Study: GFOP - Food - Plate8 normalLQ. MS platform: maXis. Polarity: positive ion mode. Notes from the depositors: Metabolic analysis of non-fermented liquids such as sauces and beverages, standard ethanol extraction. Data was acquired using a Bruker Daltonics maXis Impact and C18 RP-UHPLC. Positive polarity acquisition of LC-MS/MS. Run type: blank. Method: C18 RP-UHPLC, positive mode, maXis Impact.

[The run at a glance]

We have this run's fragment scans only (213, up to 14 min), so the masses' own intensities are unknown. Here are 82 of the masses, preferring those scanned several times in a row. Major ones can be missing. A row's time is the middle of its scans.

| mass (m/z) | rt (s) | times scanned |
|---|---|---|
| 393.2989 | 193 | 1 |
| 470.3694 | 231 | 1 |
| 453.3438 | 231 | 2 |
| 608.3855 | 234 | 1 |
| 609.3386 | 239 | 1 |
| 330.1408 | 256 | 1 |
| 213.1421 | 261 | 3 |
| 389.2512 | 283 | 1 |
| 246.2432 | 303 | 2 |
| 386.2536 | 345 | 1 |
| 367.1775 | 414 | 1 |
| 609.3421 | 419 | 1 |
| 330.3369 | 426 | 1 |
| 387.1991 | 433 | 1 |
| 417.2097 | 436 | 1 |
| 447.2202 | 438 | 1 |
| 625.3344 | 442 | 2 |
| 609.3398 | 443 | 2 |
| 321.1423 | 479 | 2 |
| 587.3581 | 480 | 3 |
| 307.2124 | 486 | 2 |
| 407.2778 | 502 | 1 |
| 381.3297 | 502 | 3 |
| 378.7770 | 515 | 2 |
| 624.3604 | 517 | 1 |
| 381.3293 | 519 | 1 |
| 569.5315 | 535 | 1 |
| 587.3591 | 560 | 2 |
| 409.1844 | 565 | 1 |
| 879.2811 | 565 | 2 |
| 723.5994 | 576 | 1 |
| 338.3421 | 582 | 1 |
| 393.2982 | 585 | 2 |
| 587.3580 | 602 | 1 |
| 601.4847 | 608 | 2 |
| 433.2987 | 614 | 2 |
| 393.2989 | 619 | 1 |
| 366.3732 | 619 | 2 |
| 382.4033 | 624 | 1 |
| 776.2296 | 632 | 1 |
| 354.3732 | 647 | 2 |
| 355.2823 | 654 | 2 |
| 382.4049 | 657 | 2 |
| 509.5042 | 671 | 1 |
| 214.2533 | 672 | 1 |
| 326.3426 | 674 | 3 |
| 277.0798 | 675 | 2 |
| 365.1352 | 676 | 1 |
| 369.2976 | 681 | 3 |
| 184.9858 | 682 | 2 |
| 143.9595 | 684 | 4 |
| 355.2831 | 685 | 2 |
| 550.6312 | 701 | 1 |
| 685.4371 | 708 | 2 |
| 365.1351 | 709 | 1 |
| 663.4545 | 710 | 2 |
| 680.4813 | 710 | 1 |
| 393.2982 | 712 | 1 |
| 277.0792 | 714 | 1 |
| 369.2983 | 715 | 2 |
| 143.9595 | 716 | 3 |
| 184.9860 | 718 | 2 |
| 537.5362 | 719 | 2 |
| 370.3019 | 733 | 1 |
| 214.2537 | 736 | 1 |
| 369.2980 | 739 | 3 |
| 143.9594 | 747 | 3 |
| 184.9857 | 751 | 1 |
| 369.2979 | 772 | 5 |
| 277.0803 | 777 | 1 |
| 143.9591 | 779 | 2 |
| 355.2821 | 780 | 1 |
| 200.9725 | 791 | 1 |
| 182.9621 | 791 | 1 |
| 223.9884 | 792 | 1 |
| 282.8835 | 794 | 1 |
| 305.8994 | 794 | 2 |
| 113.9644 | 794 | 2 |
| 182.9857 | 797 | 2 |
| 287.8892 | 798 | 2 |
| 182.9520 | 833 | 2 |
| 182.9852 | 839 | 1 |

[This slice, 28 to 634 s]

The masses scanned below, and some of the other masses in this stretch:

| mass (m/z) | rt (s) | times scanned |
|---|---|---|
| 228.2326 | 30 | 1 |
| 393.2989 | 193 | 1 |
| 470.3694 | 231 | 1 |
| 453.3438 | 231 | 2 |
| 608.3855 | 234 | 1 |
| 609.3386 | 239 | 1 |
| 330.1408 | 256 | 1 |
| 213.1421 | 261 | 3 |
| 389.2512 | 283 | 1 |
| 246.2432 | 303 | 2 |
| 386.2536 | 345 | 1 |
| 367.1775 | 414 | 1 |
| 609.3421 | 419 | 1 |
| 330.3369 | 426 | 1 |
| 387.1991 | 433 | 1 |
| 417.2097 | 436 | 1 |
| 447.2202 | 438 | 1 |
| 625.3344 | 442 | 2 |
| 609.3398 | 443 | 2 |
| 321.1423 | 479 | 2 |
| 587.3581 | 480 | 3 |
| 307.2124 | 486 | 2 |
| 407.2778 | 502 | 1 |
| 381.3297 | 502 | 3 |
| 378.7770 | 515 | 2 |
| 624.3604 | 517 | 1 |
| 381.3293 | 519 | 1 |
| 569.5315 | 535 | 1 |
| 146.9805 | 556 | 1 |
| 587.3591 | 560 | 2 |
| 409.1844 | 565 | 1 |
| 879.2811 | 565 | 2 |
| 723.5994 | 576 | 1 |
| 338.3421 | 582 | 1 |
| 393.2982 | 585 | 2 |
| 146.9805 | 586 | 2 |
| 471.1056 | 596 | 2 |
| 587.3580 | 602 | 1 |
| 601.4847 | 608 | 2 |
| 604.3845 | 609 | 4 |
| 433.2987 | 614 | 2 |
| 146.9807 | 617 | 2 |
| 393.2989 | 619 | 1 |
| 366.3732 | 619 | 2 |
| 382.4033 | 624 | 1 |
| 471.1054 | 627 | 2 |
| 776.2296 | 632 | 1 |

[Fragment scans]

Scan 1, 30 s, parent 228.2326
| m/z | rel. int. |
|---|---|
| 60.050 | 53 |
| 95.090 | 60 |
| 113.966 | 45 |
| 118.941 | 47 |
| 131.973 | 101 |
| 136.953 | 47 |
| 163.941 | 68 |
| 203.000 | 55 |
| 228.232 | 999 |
Tentative composition C14H30NO+.

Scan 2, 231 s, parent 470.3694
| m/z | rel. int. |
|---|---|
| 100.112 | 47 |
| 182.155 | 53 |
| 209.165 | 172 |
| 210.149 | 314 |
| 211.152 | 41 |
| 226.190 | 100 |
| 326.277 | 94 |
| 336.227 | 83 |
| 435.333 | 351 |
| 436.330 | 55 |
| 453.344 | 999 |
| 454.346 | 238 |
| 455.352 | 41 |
[M+NH4]+ of C24H44N4O4; best candidate, uncertain: O=C1CCCCC(=O)NCCCCCCNC(=O)CCCCC(=O)NCCCCCCN1. (p = 0.66). Class: Lactams.
Peaks:
- 453.344: C24H45N4O4+ loss of NH3
- 436.330: C23H42N5O3+
- 435.333: C24H43N4O3+ loss of H2O + NH3
- 210.149: C12H20NO2+
- 209.165: C12H21N2O+
- 100.112: C6H14N+
Candidates for C24H44N4O4 [M+NH4]+, with the chance of each:
- O=C1CCCCC(=O)NCCCCCCNC(=O)CCCCC(=O)NCCCCCCN1 0.66
- none of these 0.34

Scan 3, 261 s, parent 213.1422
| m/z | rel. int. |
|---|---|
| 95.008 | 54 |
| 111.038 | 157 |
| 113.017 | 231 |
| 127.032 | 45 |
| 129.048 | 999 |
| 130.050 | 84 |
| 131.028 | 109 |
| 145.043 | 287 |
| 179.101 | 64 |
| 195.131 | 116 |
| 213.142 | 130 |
Mass differences fit H2O to 195.131. Tentative formulas, best first: C11H21N2S+, score 0.44. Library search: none.

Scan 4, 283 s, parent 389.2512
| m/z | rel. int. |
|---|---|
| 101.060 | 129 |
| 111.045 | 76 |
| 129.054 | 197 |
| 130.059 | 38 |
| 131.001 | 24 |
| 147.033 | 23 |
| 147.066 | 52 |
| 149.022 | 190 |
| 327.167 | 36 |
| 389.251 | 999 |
Tentative formulas, best first: C18H38NaO7+, score 0.33. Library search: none.

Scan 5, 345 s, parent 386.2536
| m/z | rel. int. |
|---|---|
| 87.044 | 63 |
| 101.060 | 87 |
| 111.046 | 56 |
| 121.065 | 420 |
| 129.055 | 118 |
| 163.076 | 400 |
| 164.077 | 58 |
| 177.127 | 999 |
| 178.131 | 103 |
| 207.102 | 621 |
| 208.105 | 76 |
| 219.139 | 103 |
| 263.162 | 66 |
[M+NH4]+ of C20H32O6, probably Cc1cc(CCC(=O)OCCOCCOCCO)cc(C(C)(C)C)c1O. (p = 0.77). Class: Benzene and substituted derivatives.
Peaks:
- 207.102: C12H15O3+
- 177.127: C12H17O+
- 163.076: C10H11O2+
- 129.055: C6H9O3+
- 121.065: C8H9O+
- 101.060: C5H9O2+
- 87.044: C4H7O2+
Candidates for C20H32O6 [M+NH4]+, with the chance of each:
- Cc1cc(CCC(=O)OCCOCCOCCO)cc(C(C)(C)C)c1O 0.77
- none of these 0.23

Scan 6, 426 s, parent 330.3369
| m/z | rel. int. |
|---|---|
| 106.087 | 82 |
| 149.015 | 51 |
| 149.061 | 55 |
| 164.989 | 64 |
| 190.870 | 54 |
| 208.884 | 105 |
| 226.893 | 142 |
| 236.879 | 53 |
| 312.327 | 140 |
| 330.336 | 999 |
Tentative composition C20H44NO2+.

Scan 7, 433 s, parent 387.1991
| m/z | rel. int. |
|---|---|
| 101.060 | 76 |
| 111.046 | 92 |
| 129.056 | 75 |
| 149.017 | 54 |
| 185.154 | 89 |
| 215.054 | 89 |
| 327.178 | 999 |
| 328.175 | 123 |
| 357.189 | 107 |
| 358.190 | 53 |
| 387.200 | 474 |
Mass differences fit CH2O to 357.189, C2H4O2 to 327.178. No formula scored well. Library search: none.

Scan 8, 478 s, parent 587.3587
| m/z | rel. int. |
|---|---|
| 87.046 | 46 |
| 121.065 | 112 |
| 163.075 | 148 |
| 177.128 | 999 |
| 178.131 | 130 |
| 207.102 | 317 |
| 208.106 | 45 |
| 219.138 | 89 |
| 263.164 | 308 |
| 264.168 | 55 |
Ion C34H51O8+, likely [M+H]+ of C34H50O8; structure open. (p = 0.95). Class: Benzene and substituted derivatives.
Peaks:
- 263.164: C16H23O3+
- 219.138: C14H19O2+
- 207.102: C12H15O3+
- 177.128: C12H17O+
- 163.075: C10H11O2+
- 121.065: C8H9O+

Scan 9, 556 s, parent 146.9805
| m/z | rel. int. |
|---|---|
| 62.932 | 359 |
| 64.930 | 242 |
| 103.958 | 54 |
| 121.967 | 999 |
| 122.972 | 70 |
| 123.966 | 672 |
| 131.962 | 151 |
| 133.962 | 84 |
Likely inorganic or metal-containing ion. (p = 0.80)

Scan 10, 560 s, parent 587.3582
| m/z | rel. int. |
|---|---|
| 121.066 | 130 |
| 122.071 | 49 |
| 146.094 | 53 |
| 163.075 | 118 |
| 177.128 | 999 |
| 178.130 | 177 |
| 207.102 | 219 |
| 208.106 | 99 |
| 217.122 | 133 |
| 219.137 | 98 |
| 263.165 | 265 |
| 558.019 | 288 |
Ion C34H51O8+, likely [M+H]+ of C34H50O8; structure open. (p = 0.91). Class: Benzene and substituted derivatives.
Peaks:
- 263.165: C16H23O3+
- 219.137: C14H19O2+
- 217.122: C14H17O2+
- 207.102: C12H15O3+
- 177.128: C12H17O+
- 163.075: C10H11O2+

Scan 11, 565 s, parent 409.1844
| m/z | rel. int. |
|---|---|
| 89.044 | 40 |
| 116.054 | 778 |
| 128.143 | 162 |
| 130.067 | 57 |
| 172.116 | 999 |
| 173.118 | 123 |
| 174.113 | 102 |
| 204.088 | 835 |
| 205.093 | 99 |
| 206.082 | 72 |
No formula scored well. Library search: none.

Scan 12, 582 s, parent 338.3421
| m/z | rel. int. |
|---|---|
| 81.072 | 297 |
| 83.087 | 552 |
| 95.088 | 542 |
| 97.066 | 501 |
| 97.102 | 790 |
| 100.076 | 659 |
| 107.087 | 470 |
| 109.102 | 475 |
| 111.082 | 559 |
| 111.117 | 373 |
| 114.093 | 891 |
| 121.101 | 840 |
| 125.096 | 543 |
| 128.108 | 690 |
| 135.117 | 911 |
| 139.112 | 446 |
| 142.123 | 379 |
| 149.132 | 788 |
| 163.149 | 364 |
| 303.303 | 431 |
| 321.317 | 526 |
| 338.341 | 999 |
Tentatively the lipid FA 22:1 amide (C22H43NO, [M+H]+). (p = 0.50).
Peaks:
- 338.341: precursor
- 321.317: C22H41O+ loss of NH3
- 303.303: C22H39+ loss of H2O + NH3
- 149.132: C11H17+
- 142.123: C8H16NO+ loss of C14H28
- 139.112: C9H15O+ loss of C13H29N
- 135.117: C10H15+
- 125.096: C8H13O+
- 121.101: C9H13+
- 111.117: C8H15+
- 109.102: C8H13+
- 100.076: C5H10NO+
- 97.102: C7H13+

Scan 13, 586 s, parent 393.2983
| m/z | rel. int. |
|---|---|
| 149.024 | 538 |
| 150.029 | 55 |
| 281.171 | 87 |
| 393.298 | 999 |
Ion C22H42NaO4+, likely [M+Na]+ of C22H42O4; structure open.

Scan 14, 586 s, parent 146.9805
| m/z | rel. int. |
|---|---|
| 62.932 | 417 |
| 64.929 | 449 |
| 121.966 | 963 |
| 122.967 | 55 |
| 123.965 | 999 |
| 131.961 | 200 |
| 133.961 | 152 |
Likely inorganic or metal-containing ion. (p = 0.80)

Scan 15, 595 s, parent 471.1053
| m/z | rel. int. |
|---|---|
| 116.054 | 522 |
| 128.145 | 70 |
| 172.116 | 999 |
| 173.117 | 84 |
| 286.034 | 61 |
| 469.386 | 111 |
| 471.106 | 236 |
Probably not a sample metabolite as such: aluminium adduct ion, AlC17H25O12Na+. (p = 0.61)

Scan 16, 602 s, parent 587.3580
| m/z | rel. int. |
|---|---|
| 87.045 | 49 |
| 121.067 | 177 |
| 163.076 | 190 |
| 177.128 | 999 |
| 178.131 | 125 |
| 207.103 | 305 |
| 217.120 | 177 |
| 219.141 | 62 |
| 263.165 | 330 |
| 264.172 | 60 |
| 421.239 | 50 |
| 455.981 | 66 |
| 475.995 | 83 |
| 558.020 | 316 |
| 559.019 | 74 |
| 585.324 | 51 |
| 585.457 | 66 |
Tentatively Cc1cc(CCC(=O)OCCOCCOCCOC(=O)CCc2cc(C)c(O)c(C(C)(C)C)c2)cc(C(C)(C)C)c1O or a related isomer (C34H50O8, [M+H]+). This ion alone may not settle the call. (p = 0.54).
Peaks:
- 263.165: C16H23O3+
- 207.103: C12H15O3+
- 177.128: C12H17O+
- 163.076: C10H11O2+
- 87.045: C4H7O2+

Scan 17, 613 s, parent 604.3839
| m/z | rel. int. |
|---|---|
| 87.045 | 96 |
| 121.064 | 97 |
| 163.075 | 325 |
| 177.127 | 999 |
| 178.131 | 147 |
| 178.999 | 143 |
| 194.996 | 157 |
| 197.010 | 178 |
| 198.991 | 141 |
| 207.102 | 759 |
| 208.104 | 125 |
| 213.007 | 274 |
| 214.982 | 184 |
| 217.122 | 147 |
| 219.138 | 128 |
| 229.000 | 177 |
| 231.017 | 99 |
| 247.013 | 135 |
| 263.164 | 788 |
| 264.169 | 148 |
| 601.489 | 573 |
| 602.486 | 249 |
Tentative composition C34H54NO8+. (p = 0.87). Class: Benzene and substituted derivatives.
Peaks:
- 263.164: C16H23O3+
- 219.138: C14H19O2+
- 217.122: C14H17O2+
- 207.102: C12H15O3+
- 177.127: C12H17O+
- 163.075: C10H11O2+
- 121.064: C8H9O+

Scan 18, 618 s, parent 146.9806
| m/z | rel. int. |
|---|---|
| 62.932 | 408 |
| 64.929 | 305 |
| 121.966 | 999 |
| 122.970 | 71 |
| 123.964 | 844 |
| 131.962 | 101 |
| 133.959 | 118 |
Likely inorganic or metal-containing ion. (p = 0.80)

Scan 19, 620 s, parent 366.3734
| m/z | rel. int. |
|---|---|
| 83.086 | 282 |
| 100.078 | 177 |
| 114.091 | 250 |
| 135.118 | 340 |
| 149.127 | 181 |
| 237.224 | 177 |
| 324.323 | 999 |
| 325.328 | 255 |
The ion is C24H48NO+. This scan alone may not settle the call.

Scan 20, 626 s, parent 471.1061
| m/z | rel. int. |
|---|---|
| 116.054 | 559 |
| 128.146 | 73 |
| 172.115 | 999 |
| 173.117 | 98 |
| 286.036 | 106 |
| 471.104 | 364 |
Probably not a sample metabolite as such: aluminium adduct ion, AlC17H25O12Na+. (p = 0.61)

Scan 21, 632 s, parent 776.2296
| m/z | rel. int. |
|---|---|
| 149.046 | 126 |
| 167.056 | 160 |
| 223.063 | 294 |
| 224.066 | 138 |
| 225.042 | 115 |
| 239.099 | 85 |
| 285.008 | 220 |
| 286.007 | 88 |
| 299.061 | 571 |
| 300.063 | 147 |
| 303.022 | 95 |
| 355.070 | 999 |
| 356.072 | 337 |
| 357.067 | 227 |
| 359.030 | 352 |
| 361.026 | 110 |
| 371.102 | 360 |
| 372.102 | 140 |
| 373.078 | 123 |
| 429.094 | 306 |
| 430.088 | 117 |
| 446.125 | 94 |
Likely siloxane background ion. (p = 0.95)

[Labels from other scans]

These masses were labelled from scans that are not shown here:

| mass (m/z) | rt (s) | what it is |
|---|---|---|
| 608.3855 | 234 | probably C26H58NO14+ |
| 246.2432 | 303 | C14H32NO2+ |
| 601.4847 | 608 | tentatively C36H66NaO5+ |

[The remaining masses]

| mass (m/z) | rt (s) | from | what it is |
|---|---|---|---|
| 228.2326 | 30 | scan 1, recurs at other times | tentatively C14H30NO+ (perhaps background, or a peak's tail) |
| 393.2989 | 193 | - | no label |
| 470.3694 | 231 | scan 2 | tentatively O=C1CCCCC(=O)NCCCCCCNC(=O)CCCCC(=O)NCCCCCCN1, C24H44N4O4 [M+NH4]+, usually a lab contaminant |
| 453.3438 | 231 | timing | probably [M+H]+ of the molecule that gives 470.3694 (tentatively O=C1CCCCC(=O)NCCCCCCNC(=O)CCCCC(=O)NCCCCCCN1), usually a lab contaminant |
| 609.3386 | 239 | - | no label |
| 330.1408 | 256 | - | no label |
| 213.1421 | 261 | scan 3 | no label |
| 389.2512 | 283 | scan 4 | no label |
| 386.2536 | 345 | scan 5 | likely Cc1cc(CCC(=O)OCCOCCOCCO)cc(C(C)(C)C)c1O, C20H32O6 [M+NH4]+, usually a lab contaminant |
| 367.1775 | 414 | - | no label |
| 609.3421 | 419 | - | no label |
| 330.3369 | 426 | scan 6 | tentatively C20H44NO2+ |
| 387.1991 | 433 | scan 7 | no label |
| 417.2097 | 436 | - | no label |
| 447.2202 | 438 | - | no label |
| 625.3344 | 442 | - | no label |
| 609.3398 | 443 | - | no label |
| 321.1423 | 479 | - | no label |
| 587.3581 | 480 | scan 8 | probably C34H50O8 [M+H]+ |
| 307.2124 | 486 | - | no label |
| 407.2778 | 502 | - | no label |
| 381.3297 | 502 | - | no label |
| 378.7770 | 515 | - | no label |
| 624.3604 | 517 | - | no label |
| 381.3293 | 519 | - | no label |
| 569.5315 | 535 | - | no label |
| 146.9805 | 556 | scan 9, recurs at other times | probably an inorganic or metal-containing ion (perhaps background, or a peak's tail) |
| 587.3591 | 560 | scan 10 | probably C34H50O8 [M+H]+ |
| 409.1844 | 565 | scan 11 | no label |
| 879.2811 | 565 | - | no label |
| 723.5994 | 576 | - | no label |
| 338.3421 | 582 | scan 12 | tentatively FA 22:1 amide, C22H43NO [M+H]+, usually a lab contaminant |
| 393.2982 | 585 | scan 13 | probably C22H42O4 [M+Na]+ |
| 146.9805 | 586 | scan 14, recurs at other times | probably an inorganic or metal-containing ion (perhaps background, or a peak's tail) |
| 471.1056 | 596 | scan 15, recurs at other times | probably an aluminium adduct ion (perhaps background, or a peak's tail) |
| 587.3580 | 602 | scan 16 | tentatively Cc1cc(CCC(=O)OCCOCCOCCOC(=O)CCc2cc(C)c(O)c(C(C)(C)C)c2)cc(C(C)(C)C)c1O or an isomer, C34H50O8 [M+H]+, usually a lab contaminant |
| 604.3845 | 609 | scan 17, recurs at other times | tentatively C34H54NO8+ (perhaps background, or a peak's tail) |
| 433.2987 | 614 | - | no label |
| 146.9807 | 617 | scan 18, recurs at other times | probably an inorganic or metal-containing ion (perhaps background, or a peak's tail) |
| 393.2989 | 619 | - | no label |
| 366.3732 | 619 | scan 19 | probably C24H48NO+ |
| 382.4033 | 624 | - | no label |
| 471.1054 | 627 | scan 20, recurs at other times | probably an aluminium adduct ion (perhaps background, or a peak's tail) |
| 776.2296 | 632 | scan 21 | probably a siloxane background ion |

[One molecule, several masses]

- At 231 s, 2 masses probably come from one molecule, tentatively O=C1CCCCC(=O)NCCCCCCNC(=O)CCCCC(=O)NCCCCCCN1 (C24H44N4O4), usually a lab contaminant: 470.3694 [M+NH4]+ and 453.3438 [M+H]+.